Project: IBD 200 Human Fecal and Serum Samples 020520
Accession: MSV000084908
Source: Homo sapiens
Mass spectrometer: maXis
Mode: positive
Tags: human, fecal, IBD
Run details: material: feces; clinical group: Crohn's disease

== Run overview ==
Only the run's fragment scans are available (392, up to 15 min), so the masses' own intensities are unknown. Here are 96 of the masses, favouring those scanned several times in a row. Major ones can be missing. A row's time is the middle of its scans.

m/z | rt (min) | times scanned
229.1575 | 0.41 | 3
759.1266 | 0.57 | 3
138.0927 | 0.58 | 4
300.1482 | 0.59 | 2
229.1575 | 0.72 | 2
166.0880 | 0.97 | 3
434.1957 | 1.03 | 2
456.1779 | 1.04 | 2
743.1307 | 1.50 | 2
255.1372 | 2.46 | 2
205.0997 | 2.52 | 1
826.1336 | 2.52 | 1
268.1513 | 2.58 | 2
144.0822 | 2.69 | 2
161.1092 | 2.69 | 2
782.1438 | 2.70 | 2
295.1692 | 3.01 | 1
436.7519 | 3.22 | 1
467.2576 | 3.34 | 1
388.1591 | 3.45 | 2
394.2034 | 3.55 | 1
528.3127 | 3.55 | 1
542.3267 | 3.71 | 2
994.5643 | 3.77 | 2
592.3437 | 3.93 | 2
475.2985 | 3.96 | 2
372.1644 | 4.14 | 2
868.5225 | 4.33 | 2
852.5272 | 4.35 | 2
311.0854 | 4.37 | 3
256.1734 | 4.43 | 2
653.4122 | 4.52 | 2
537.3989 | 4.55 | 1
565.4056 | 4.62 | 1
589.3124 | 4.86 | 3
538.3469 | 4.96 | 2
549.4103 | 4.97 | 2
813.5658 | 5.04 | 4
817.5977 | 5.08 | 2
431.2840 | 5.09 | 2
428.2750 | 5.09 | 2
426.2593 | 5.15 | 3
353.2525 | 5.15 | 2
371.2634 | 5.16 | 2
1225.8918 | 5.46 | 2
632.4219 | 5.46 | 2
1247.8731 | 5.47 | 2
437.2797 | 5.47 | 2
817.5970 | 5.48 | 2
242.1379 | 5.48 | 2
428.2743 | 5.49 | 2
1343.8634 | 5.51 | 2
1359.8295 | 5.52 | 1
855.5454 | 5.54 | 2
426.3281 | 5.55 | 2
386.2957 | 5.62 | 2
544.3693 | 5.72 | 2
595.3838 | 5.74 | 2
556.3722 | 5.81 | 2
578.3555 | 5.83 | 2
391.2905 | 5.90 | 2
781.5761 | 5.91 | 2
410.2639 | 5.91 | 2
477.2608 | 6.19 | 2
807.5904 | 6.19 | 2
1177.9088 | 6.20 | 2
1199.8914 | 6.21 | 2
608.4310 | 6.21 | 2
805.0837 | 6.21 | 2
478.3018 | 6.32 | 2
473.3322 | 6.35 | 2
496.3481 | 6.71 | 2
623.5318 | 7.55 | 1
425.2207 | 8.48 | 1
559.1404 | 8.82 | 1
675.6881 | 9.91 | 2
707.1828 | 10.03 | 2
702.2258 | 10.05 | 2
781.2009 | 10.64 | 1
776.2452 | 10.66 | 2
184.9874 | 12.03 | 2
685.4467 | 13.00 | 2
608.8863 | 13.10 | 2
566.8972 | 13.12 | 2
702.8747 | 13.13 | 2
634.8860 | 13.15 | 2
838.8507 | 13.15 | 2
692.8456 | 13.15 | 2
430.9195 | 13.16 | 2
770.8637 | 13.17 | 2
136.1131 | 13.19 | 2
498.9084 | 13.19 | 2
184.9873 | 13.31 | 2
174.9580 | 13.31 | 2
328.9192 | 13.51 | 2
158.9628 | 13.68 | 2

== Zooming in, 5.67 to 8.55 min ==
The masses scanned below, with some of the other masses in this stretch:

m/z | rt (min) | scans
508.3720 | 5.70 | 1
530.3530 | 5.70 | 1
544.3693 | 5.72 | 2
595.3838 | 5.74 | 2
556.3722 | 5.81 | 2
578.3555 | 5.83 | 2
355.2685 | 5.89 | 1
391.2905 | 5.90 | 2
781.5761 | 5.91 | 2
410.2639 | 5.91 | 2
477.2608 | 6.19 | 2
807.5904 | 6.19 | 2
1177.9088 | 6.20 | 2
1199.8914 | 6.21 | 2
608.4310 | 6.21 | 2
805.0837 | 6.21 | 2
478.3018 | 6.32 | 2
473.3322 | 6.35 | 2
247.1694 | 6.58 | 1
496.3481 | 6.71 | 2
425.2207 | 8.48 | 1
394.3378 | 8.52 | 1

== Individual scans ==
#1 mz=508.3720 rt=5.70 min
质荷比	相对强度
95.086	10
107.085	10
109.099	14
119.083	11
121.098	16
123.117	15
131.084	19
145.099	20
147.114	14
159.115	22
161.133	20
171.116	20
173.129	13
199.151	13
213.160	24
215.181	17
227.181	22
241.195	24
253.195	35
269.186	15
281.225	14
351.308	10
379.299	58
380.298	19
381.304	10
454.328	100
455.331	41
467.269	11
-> Low-mass fragments fit 95.086 C7H11+.

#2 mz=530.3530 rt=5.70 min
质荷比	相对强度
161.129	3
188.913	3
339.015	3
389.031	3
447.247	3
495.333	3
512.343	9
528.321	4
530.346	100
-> Tentative composition C29H49NNaO6+. This ion alone may not settle the call.

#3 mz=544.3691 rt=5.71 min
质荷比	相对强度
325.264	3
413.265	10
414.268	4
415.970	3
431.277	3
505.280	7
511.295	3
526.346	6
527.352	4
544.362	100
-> Likely Leucocholic acid, CC(C)CC(NC(=O)CCC(C)C1CCC2C3C(O)CC4CC(O)CCC4(C)C3CC(O)C12C)C(=O)O or a close isomer (C30H51NO6, [M+Na]+). This ion alone may not settle the call.
Peaks:
  413.265 = C24H38NaO4+
  526.346 = C30H49NNaO5+ (loss of H2O)
  544.362 = precursor

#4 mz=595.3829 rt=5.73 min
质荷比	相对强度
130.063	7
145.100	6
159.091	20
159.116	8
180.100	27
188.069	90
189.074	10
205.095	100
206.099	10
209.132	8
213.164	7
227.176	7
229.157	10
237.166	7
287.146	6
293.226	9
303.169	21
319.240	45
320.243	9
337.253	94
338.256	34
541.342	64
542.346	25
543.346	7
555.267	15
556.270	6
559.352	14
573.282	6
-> [M+H]+ of C35H50N2O6; best candidate, uncertain: Trp-CA, CC(CCC(=O)NC(Cc1c[nH]c2ccccc12)C(=O)O)C1CCC2C3C(O)CC4CC(O)CCC4(C)C3CC(O)C12C.
Possible structures for C35H50N2O6 [M+H]+ (probability):
  69% Trp-CA, CC(CCC(=O)NC(Cc1c[nH]c2ccccc12)C(=O)O)C1CCC2C3C(O)CC4CC(O)CCC4(C)C3CC(O)C12C
  31% not listed
Peaks:
  130.063 = C9H8N+
  145.100 = C11H13+
  159.091 = C10H11N2+
  159.116 = C12H15+
  180.100 = C10H14NO2+
  188.069 = C11H10NO2+
  205.095 = C11H13N2O2+
  209.132 = C16H17+
  213.164 = C16H21+
  227.176 = C12H23N2O2+
  237.166 = C18H21+
  293.226 = C22H29+
  303.169 = C17H23N2O3+
  337.253 = C24H33O+
  541.342 = C35H45N2O3+ (loss of 3 H2O)
  559.352 = C35H47N2O4+ (loss of 2 H2O)

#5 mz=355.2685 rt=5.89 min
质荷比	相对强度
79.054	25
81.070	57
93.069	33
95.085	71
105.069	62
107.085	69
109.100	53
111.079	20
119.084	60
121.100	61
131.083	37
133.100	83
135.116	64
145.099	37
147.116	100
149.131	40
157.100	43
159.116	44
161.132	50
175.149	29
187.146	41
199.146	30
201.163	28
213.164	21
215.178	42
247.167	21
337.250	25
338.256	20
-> C24H35O2+; most likely C24H38O4 as [M+H-2H2O]+. No structure assigned.
Peaks:
  79.054 = C6H7+
  81.070 = C6H9+
  93.069 = C7H9+
  95.085 = C7H11+
  105.069 = C8H9+
  107.085 = C8H11+
  109.100 = C8H13+
  111.079 = C7H11O+
  119.084 = C9H11+
  121.100 = C9H13+
  133.100 = C10H13+
  135.116 = C10H15+
  145.099 = C11H13+
  147.116 = C11H15+
  149.131 = C11H17+
  157.100 = C12H13+
  159.116 = C12H15+
  161.132 = C12H17+
  175.149 = C13H19+
  199.146 = C15H19+
  201.163 = C15H21+
  213.164 = C16H21+
  215.178 = C16H23+
  247.167 = C16H23O2+
  337.250 = C24H33O+ (loss of H2O)

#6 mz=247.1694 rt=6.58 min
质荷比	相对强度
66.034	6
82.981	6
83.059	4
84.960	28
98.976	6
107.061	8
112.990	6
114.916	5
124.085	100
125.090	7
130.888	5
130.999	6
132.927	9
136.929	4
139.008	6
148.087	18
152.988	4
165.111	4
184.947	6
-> Tentative composition C16H23O2+. Some main peaks are unassigned, so the spectrum may be mixed.

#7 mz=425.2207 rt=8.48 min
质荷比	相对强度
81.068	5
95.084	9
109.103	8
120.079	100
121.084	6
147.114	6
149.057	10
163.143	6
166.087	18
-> Formula candidates: C23H29N4O4+ 0.13.

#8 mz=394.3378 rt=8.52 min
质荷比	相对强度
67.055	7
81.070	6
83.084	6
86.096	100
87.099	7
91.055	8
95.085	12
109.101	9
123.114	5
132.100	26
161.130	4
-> A weak lead: FA 18:2 amide of leucine, C24H43NO3, [M+H]+.
Peaks:
  67.055 = C5H7+
  81.070 = C6H9+
  83.084 = C6H11+
  86.096 = C5H12N+
  91.055 = C7H7+
  95.085 = C7H11+
  109.101 = C8H13+
  132.100 = C6H14NO2+

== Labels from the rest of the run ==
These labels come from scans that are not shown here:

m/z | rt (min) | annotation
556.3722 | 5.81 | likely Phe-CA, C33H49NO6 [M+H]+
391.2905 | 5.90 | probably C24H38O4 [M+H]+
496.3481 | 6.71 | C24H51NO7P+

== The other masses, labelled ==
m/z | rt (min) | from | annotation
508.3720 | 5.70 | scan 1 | unassigned
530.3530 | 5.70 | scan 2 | tentatively C29H49NNaO6+
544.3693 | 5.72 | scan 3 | likely Leucocholic acid or an isomer, C30H51NO6 [M+Na]+
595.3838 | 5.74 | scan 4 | tentatively Trp-CA, C35H50N2O6 [M+H]+
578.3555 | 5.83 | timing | probably [M+Na]+ of the molecule that gives 556.3722 (likely Phe-CA)
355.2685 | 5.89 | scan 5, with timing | probably [M+H-2H2O]+ of the molecule that gives 391.2905 (C24H38O4)
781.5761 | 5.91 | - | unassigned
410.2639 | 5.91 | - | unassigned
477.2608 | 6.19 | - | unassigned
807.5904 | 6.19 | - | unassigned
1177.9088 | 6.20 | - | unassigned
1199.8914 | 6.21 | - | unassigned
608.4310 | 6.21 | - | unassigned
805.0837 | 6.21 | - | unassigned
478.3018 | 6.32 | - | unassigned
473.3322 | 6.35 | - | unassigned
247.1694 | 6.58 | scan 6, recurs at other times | tentatively C16H23O2+ (the spectrum may be mixed) (perhaps background, or a peak's tail)
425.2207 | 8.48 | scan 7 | unassigned
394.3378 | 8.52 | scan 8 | tentatively FA 18:2 amide of leucine, C24H43NO3 [M+H]+

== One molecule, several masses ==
- At 5.81 min, 2 masses probably come from one molecule, likely Phe-CA (C33H49NO6): 556.3722 [M+H]+ and 578.3555 [M+Na]+.
- At 5.90 min, 2 masses probably come from one molecule, C24H38O4: 391.2905 [M+H]+ and 355.2685 [M+H-2H2O]+.